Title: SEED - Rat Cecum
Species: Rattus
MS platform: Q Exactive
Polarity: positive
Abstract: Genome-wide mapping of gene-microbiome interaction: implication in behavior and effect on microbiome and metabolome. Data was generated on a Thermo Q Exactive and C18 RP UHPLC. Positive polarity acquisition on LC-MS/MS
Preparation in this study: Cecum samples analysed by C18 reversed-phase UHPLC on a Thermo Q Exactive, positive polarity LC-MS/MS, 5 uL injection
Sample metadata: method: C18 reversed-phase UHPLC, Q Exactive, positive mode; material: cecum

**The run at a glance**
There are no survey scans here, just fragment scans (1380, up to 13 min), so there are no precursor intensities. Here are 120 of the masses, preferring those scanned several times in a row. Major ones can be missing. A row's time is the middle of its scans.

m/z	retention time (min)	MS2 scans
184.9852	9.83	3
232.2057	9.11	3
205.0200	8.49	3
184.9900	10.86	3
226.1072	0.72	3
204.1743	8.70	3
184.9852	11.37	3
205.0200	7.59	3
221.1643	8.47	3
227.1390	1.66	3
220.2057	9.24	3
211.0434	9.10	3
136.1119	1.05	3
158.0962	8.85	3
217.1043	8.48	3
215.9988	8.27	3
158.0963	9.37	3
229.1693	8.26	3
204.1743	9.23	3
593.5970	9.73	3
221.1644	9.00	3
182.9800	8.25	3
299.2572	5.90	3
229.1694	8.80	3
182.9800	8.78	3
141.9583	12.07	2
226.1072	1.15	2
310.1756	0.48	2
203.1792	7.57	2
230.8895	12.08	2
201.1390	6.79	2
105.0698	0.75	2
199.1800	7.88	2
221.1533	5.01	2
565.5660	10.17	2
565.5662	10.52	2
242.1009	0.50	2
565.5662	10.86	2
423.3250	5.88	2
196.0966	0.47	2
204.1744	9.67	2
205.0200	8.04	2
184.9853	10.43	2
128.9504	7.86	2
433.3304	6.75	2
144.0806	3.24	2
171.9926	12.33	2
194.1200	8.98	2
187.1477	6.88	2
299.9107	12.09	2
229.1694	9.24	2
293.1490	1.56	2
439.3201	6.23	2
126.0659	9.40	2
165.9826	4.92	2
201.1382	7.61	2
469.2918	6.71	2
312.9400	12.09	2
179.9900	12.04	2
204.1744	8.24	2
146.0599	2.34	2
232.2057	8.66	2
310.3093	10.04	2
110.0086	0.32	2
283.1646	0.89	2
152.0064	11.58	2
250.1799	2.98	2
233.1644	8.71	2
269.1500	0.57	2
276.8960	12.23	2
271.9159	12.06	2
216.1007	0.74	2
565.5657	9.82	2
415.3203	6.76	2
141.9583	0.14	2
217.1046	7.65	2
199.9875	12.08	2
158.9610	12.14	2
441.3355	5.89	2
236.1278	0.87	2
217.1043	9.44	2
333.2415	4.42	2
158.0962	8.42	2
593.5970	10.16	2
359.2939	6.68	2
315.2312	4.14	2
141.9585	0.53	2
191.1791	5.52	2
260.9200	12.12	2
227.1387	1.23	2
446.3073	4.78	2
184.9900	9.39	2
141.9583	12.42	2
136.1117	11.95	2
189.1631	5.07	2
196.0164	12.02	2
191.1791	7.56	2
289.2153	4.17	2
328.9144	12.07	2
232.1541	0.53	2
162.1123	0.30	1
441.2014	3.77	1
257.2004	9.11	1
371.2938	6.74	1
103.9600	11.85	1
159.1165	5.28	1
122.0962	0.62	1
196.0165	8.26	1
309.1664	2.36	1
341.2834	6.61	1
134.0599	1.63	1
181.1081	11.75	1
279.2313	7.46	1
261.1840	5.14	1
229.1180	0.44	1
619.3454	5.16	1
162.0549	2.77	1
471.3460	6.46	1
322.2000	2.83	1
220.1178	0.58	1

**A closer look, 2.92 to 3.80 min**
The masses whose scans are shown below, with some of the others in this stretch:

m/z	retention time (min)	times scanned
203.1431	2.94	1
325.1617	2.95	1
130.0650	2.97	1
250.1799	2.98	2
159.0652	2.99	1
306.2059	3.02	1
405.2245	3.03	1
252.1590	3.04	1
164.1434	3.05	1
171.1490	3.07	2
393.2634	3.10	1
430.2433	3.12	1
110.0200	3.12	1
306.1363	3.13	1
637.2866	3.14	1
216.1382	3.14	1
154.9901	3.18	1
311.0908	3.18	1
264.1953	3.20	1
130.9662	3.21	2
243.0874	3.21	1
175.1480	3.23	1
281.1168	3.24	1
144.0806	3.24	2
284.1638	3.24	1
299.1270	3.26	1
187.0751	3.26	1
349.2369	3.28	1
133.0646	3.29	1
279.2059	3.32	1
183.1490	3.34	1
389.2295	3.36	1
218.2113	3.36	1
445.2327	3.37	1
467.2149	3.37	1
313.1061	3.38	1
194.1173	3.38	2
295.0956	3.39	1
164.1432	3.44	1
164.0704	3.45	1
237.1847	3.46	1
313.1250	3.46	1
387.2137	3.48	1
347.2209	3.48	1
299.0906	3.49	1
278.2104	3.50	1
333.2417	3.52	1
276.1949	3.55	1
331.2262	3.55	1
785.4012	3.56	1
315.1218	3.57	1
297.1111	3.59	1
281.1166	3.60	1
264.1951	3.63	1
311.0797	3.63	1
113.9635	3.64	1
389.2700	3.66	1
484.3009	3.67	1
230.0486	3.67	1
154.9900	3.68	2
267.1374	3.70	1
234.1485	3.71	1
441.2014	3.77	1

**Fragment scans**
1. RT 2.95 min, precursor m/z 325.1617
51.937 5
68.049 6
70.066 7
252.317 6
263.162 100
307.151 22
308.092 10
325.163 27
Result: Ion formula probably C15H26NaO6+. Estimated probability 0.89.
Assigned peaks:
263.162 C14H24NaO3+ (CH2O3 lost)
307.151 C15H24NaO5+ (H2O lost)
325.163 C15H26NaO6+ precursor

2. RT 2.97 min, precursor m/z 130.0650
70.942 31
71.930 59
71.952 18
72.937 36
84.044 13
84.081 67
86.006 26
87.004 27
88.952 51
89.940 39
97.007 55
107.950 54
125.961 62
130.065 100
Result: Composition C9H8N+; not identified further. Another ion of the same compound would help confirm this. Much of the strong signal is not assigned to this ion.

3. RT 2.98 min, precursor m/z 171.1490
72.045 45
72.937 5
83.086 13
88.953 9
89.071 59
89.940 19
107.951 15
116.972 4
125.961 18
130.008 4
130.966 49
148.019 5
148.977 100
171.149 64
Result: Ion formula probably C9H19N2O+. Much of the strong signal is not assigned to this ion.

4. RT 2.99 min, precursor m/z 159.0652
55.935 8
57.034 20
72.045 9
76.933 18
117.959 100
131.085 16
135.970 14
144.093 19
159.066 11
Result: Ion formula probably C7H11O4+. A better scan would help confirm this.

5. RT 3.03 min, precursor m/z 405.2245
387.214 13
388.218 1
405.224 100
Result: C21H34NaO6+; most likely C21H34O6 as [M+Na]+. No structure assigned. Estimated probability 0.93.
Assigned peaks:
387.214 C21H32NaO5+ (H2O lost)
405.224 C21H34NaO6+ precursor

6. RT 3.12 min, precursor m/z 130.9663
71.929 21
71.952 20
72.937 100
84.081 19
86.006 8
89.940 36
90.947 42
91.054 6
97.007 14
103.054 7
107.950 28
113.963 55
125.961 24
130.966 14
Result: Likely inorganic or metal-containing ion. Estimated probability 0.80.

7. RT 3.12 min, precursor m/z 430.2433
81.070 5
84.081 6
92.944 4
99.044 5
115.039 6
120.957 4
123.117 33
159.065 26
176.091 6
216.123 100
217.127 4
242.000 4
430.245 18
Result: Likely COC(=O)CCC(=O)OCCN1C(C)(C)CC(OC(=O)CCC(=O)OC)CC1(C)C (C21H35NO8, [M+H]+). Estimated probability 0.77. Likely class: Carboxylic acids and derivatives.
Chance of each structure for C21H35NO8 [M+H]+:
COC(=O)CCC(=O)OCCN1C(C)(C)CC(OC(=O)CCC(=O)OC)CC1(C)C 77%
not listed 23%
Assigned peaks:
81.070 C6H9+
84.081 C5H10N+ tetrahydropyridinium (piperidine type)
99.044 C5H7O2+
115.039 C5H7O3+ (*C(=O)CCC(=O)OC)
123.117 C9H15+
159.065 C7H11O4+ (*CCOC(=O)CCC(=O)OC)
176.091 C7H14NO4+
216.123 C10H18NO4+
430.245 C21H36NO8+ precursor

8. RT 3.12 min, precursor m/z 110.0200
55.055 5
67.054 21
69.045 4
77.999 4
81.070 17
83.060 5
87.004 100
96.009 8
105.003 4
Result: Likely inorganic or metal-containing ion. A better scan would help confirm this. Estimated probability 0.90.

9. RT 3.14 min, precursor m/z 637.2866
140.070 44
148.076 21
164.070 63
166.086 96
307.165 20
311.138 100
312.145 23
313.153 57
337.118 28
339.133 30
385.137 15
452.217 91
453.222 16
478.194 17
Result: Ion formula probably C33H41N4O9+. A better scan would help confirm this. Estimated probability 0.72.
Assigned peaks:
140.070 C7H10NO2+
148.076 C9H10NO+
164.070 C9H10NO2+
166.086 C9H12NO2+
307.165 C16H23N2O4+
311.138 C18H19N2O3+
312.145 C15H22NO6+
337.118 C19H17N2O4+
339.133 C19H19N2O4+
385.137 C17H23NO9+•
452.217 C25H30N3O5+
478.194 C23H30N2O9+•

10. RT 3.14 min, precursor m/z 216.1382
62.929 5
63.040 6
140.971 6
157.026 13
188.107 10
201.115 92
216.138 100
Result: C14H18NO+; most likely C14H17NO as [M+H]+. No structure assigned. Estimated probability 0.77.
Assigned peaks:
188.107 C12H14NO+ (C2H4 lost)
201.115 C13H15NO+•
216.138 C14H18NO+ precursor

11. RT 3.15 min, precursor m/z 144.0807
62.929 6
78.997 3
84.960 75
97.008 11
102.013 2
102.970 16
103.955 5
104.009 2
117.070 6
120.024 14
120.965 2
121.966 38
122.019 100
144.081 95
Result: Composition C10H10N+; not identified further. Another ion of the same compound would help confirm this. Much of the strong signal is not assigned to this ion.

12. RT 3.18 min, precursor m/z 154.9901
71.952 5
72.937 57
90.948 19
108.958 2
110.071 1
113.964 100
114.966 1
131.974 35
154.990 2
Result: Likely inorganic or metal-containing ion. Estimated probability 0.80.

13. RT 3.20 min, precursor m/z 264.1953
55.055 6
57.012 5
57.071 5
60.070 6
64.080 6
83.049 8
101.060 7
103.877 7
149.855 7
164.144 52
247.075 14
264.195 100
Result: Ion formula probably C16H26NO2+. A better scan would help confirm this. Estimated probability 0.74.
Assigned peaks:
55.055 C4H7+
57.071 C4H9+
83.049 C5H7O+
101.060 C5H9O2+
164.144 C11H18N+
264.195 C16H26NO2+ precursor

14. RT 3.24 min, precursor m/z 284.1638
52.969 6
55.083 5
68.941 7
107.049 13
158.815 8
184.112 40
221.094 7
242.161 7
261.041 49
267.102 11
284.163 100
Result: Composition C18H22NO2+; not identified further.

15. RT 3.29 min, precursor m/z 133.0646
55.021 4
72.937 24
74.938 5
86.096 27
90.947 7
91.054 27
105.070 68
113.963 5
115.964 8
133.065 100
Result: Neutral losses: CO to 105.070, C2H2O to 91.054. Fragments with one fitting formula: 105.070 C8H9+, 91.054 C7H7+, 86.096 C5H12N+. Often a marker: 91.054 (benzyl or tropylium), 86.096 (leucine or isoleucine immonium); isomers are possible.

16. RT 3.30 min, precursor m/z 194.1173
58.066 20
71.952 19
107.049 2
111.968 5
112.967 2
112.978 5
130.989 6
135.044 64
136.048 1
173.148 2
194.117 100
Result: C11H16NO2+; most likely C11H16NO2 as [M]+. No structure assigned. Estimated probability 0.81.
Chance of each structure for C11H16NO2 [M]+:
(4-carboxyphenyl)methyl-trimethylazanium, C[N+](C)(C)Cc1ccc(C(=O)O)cc1 48%
(3-carboxyphenyl)methyl-trimethylazanium, C[N+](C)(C)Cc1cccc(C(=O)O)c1 3%
not listed 49%
Assigned peaks:
58.066 C3H8N+
135.044 C8H7O2+ (C3H9N lost)
194.117 C11H16NO2+ precursor

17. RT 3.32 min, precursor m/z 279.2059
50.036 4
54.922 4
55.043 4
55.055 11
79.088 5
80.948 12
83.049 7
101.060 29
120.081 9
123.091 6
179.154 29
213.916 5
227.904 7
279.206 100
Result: Ion formula probably C16H27N2O2+. Estimated probability 0.87.
Assigned peaks:
55.055 C4H7+
83.049 C5H7O+
101.060 C5H9O2+
120.081 C8H10N+
123.091 C7H11N2+
179.154 C11H19N2+
279.206 C16H27N2O2+ precursor

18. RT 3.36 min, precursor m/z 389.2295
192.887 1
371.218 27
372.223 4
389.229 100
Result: C21H34NaO5+; most likely C21H34O5 as [M+Na]+. No structure assigned. Estimated probability 0.86.
Chance of each structure for C21H34O5 [M+Na]+:
Arbaprostil, CCCCCC(C)(O)C=CC1C(O)CC(=O)C1CC=CCCCC(=O)O 44%
15(R)-15-methyl Prostaglandin D2, CCCCCC(C)(O)C=CC1C(=O)CC(O)C1CC=CCCCC(=O)O 10%
CCCCC(C)C(O)C=CC1C(O)CC(=O)C1CC=CCCCC(=O)O 8%
CCCCCC(O)C=C(C)C1C(O)CC(=O)C1CC=CCCCC(=O)O 4%
not listed 34%
Assigned peaks:
371.218 C21H32NaO4+ (H2O lost)
389.229 C21H34NaO5+ precursor

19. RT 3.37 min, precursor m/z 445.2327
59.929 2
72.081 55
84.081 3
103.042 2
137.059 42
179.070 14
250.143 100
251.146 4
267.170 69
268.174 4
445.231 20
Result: Tentatively JBIR-94, COc1cc(CCC(=O)NCCCCNC(=O)CCc2ccc(O)c(OC)c2)ccc1O (C24H32N2O6, [M+H]+). Estimated probability 0.70. Likely class: Phenols.
Chance of each structure for C24H32N2O6 [M+H]+:
JBIR-94, COc1cc(CCC(=O)NCCCCNC(=O)CCc2ccc(O)c(OC)c2)ccc1O 70%
not listed 30%
Assigned peaks:
72.081 C4H10N+
137.059 C8H9O2+
179.070 C10H11O3+
250.143 C14H20NO3+
267.170 C14H23N2O3+
445.231 C24H33N2O6+ precursor

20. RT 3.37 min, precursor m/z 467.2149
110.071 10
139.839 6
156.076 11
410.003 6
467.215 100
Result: Comes out with scan 19, and the two masses fit one molecule, C24H32N2O6, as [M+H]+ there and [M+Na]+ here. So this ion is probably C24H32N2NaO6+.

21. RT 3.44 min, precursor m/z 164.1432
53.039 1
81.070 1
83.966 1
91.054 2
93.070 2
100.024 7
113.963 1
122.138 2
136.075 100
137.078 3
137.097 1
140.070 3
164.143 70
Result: Composition C11H18N+; not identified further. Much of the strong signal is not assigned to this ion.

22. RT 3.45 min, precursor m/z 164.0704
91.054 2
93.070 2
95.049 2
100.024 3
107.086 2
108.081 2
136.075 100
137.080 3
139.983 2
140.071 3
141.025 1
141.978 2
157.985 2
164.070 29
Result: Composition C9H10NO2+; not identified further. A better scan would help confirm this. Estimated probability 0.97.
Assigned peaks:
136.075 C8H10NO+ (CO lost)
164.070 C9H10NO2+ precursor

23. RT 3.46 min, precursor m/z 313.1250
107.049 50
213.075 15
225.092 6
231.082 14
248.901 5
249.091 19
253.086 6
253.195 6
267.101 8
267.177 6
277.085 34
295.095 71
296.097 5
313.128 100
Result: Fragments with one fitting formula: 107.049 C7H7O+.

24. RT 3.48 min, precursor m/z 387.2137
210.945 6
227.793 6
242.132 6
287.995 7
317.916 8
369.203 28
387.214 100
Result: Ion formula probably C21H32NaO5+.

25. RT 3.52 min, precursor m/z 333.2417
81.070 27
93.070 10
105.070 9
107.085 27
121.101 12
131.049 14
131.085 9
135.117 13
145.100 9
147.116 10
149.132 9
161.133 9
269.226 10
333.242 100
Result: Neutral losses: CH2O2 + H2O to 269.226. Fragments with one fitting formula: 161.133 C12H17+, 149.132 C11H17+, 147.116 C11H15+, 135.117 C10H15+, 131.085 C10H11+, 121.101 C9H13+, 107.085 C8H11+, 105.070 C8H9+, 93.070 C7H9+, 81.070 C6H9+.

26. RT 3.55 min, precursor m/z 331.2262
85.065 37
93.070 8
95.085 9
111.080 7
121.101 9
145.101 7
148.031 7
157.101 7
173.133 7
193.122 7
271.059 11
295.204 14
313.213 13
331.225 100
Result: C21H31O3+; most likely C21H30O3 as [M+H]+. No structure assigned. Estimated probability 0.88. Likely class: Steroids and steroid derivatives.
Assigned peaks:
85.065 C5H9O+
93.070 C7H9+
95.085 C7H11+
111.080 C7H11O+
121.101 C9H13+
145.101 C11H13+
157.101 C12H13+
173.133 C13H17+
193.122 C12H17O2+
295.204 C21H27O+ (2 H2O lost)
331.225 C21H31O3+ precursor

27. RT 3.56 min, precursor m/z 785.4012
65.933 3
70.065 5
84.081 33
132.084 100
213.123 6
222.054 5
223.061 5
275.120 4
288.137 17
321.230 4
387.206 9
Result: Ion formula probably C38H57N8O8S+. Estimated probability 0.80.
Assigned peaks:
70.065 C4H8N+
84.081 C5H10N+
132.084 C6H14NS+
275.120 C6H19N4O8+

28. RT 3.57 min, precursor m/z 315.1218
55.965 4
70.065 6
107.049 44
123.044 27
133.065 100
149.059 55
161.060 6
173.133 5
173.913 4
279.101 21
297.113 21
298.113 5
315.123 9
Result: C18H19O5+; most likely C18H18O5 as [M+H]+. No structure assigned. Estimated probability 0.96. Likely class: Furanoid lignans.
Chance of each structure for C18H18O5 [M+H]+:
5-Hydroxyenterolactone, O=C1OCC(Cc2cccc(O)c2)C1Cc1cc(O)cc(O)c1 26%
4'-Hydroxyenterolactone, O=C1OCC(Cc2ccc(O)c(O)c2)C1Cc1cccc(O)c1 10%
4-Hydroxyenterolactone, O=C1OCC(Cc2cccc(O)c2)C1Cc1ccc(O)c(O)c1 8%
6'-Hydroxyenterolactone, O=C1OCC(Cc2cc(O)ccc2O)C1Cc1cccc(O)c1 4%
6-Hydroxyenterolactone, O=C1OCC(Cc2cccc(O)c2)C1Cc1cc(O)ccc1O 4%
not listed 48%
Assigned peaks:
107.049 C7H7O+
123.044 C7H7O2+
133.065 C9H9O+
149.059 C9H9O2+
161.060 C10H9O2+
279.101 C18H15O3+ (2 H2O lost)
297.113 C18H17O4+ (H2O lost)
315.123 C18H19O5+ precursor

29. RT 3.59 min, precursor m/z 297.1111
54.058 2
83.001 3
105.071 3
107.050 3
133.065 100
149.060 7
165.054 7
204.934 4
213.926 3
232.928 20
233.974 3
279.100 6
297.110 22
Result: Comes out with scan 28, and together they fit one molecule, C18H18O5, as [M+H]+ there and [M+H-H2O]+ here. The ion is then C18H17O4+.
Chance of each structure for C18H18O5 [M+H-H2O]+:
4-Hydroxyenterolactone, O=C1OCC(Cc2cccc(O)c2)C1Cc1ccc(O)c(O)c1 24%
5-Hydroxyenterolactone, O=C1OCC(Cc2cccc(O)c2)C1Cc1cc(O)cc(O)c1 20%
6-Hydroxyenterolactone, O=C1OCC(Cc2cccc(O)c2)C1Cc1cc(O)ccc1O 9%
2-Hydroxyenterolactone, O=C1OCC(Cc2cccc(O)c2)C1Cc1cccc(O)c1O 4%
not listed 43%
Assigned peaks:
133.065 C9H9O+
149.060 C9H9O2+
165.054 C9H9O3+
279.100 C18H15O3+ (H2O lost)
297.110 C18H17O4+ precursor

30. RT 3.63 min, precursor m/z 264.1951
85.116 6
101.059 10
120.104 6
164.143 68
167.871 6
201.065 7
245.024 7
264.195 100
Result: C16H26NO2+; most likely C16H25NO2 as [M+H]+. No structure assigned. Estimated probability 0.86.
Assigned peaks:
101.059 C5H9O2+
164.143 C11H18N+
264.195 C16H26NO2+ precursor

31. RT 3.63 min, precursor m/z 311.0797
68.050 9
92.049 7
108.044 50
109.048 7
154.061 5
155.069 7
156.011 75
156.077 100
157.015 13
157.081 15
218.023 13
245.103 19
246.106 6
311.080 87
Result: Likely Sulfadimethoxine, COc1cc(NS(=O)(=O)c2ccc(N)cc2)nc(OC)n1 (C12H14N4O4S, [M+H]+). Estimated probability 0.79. Likely class: Benzene and substituted derivatives.
Chance of each structure for C12H14N4O4S [M+H]+:
Sulfadimethoxine, COc1cc(NS(=O)(=O)c2ccc(N)cc2)nc(OC)n1 79%
sulphamoprine, COc1cc(OC)nc(NS(=O)(=O)c2ccc(N)cc2)n1 9%
Sulfadoxine, COc1ncnc(NS(=O)(=O)c2ccc(N)cc2)c1OC 5%
not listed 7%
Assigned peaks:
68.050 C4H6N+
92.049 C6H6N+ (*c1ccc(N)cc1)
108.044 C6H6NO+
154.061 C6H8N3O2+ (*Nc1cc(OC)nc(OC)n1)
156.011 C6H6NO2S+ (*S(=O)(=O)c1ccc(N)cc1)
156.077 C6H10N3O2+ (*Nc1cc(OC)nc(OC)n1)
218.023 C6H8N3O4S+ (*S(=O)(=O)Nc1cc(OC)nc(OC)n1)
245.103 C12H13N4O2+ (H2O2S lost)
311.080 C12H15N4O4S+ precursor

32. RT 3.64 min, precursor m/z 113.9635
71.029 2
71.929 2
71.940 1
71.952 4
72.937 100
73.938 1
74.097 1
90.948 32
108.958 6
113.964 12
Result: Likely iron adduct ion: FeC2H4NO+. Estimated probability 0.97.

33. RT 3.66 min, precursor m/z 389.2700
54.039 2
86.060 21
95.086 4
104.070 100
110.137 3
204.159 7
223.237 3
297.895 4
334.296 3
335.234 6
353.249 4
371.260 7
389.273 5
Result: Fragments with one fitting formula: 104.070 C4H10NO2+, 86.060 C4H8NO+.

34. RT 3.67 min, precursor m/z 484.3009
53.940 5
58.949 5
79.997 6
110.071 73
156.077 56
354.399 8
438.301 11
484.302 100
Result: C24H42N3O7+; most likely C24H41N3O7 as [M+H]+. No structure assigned. Estimated probability 0.82. Likely class: Carboxylic acids and derivatives.
Chance of each structure for C24H41N3O7 [M+H]+:
CC(CCCCCCCCCC(=O)NC(Cc1cnc[nH]1)C(=O)O)OC1OC(C)C(O)CC1O (in silico) 11%
not listed 89%
Assigned peaks:
110.071 C5H8N3+
156.077 C6H10N3O2+
484.302 C24H42N3O7+ precursor

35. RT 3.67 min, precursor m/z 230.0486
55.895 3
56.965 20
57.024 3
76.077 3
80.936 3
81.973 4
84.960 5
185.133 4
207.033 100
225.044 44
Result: Likely siloxane background ion. Estimated probability 0.95.

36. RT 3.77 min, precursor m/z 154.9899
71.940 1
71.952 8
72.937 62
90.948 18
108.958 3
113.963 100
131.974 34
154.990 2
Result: Likely inorganic or metal-containing ion. Estimated probability 0.80.

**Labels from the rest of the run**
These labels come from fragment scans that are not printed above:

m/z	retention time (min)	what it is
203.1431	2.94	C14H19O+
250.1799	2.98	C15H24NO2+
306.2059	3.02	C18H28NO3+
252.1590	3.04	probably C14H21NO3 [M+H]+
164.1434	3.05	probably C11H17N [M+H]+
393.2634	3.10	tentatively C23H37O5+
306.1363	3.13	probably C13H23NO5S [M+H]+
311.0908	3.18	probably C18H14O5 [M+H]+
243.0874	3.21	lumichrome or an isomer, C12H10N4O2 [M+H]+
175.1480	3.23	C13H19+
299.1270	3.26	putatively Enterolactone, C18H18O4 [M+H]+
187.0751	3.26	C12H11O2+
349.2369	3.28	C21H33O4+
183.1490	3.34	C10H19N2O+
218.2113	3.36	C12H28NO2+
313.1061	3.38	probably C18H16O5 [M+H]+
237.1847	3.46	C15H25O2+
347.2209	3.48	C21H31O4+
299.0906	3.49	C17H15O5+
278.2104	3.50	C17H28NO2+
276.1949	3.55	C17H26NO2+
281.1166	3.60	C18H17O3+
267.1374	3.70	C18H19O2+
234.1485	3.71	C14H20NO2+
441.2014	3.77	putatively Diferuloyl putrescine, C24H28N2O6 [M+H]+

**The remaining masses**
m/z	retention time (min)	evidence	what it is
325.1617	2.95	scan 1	tentatively C15H26NaO6+
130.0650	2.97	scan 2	probably C9H8N+ (the spectrum may be mixed)
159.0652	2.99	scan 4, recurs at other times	tentatively C7H11O4+ (perhaps background, or a peak's tail)
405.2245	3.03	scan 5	probably C21H34O6 [M+Na]+
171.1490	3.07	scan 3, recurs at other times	tentatively C9H19N2O+ (the spectrum may be mixed) (perhaps background, or a peak's tail)
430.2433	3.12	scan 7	likely COC(=O)CCC(=O)OCCN1C(C)(C)CC(OC(=O)CCC(=O)OC)CC1(C)C, C21H35NO8 [M+H]+, usually a lab contaminant
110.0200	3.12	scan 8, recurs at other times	probably an inorganic or metal-containing ion (perhaps background, or a peak's tail)
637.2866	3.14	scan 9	tentatively C33H41N4O9+
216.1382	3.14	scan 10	probably C14H17NO [M+H]+
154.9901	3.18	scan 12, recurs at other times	probably an inorganic or metal-containing ion (perhaps background, or a peak's tail)
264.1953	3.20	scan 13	tentatively C16H26NO2+
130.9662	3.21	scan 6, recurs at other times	probably an inorganic or metal-containing ion (perhaps background, or a peak's tail)
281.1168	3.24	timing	probably [M+H-H2O]+ of the molecule that gives 299.1270 (putatively Enterolactone)
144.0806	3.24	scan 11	probably C10H10N+ (the spectrum may be mixed)
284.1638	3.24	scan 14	probably C18H22NO2+
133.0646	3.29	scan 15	unknown
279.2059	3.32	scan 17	tentatively C16H27N2O2+
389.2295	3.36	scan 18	probably C21H34O5 [M+Na]+
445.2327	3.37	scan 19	tentatively JBIR-94, C24H32N2O6 [M+H]+
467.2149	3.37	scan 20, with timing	probably [M+Na]+ of the molecule that gives 445.2327 (tentatively JBIR-94)
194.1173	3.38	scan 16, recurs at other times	probably C11H16NO2 [M]+ (perhaps background, or a peak's tail)
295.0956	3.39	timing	probably [M+H-H2O]+ of the molecule that gives 313.1061 (C18H16O5)
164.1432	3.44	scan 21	probably C11H18N+ (the spectrum may be mixed)
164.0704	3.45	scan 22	probably C9H10NO2+
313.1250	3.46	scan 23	unknown
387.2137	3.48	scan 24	tentatively C21H32NaO5+
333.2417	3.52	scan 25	unknown
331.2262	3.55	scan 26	probably C21H30O3 [M+H]+
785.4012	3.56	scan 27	tentatively C38H57N8O8S+
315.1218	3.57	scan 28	probably C18H18O5 [M+H]+
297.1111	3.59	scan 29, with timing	probably [M+H-H2O]+ of the molecule that gives 315.1218 (C18H18O5)
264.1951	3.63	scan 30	probably C16H25NO2 [M+H]+
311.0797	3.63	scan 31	likely Sulfadimethoxine, C12H14N4O4S [M+H]+, often an added standard
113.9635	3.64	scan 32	probably an iron adduct ion
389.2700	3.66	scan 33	unknown
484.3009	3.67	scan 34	probably C24H41N3O7 [M+H]+
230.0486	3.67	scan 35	probably a siloxane background ion
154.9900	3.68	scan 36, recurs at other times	probably an inorganic or metal-containing ion (perhaps background, or a peak's tail)

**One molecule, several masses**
- At 3.26 min, 2 masses probably come from one molecule, putatively Enterolactone (C18H18O4): 299.1270 [M+H]+ and 281.1168 [M+H-H2O]+.
- At 3.37 min, 2 masses probably come from one molecule, tentatively JBIR-94 (C24H32N2O6): 445.2327 [M+H]+ and 467.2149 [M+Na]+.
- At 3.38 min, 2 masses probably come from one molecule, C18H16O5: 313.1061 [M+H]+ and 295.0956 [M+H-H2O]+.
- At 3.57 min, 2 masses probably come from one molecule, C18H18O5: 315.1218 [M+H]+ and 297.1111 [M+H-H2O]+.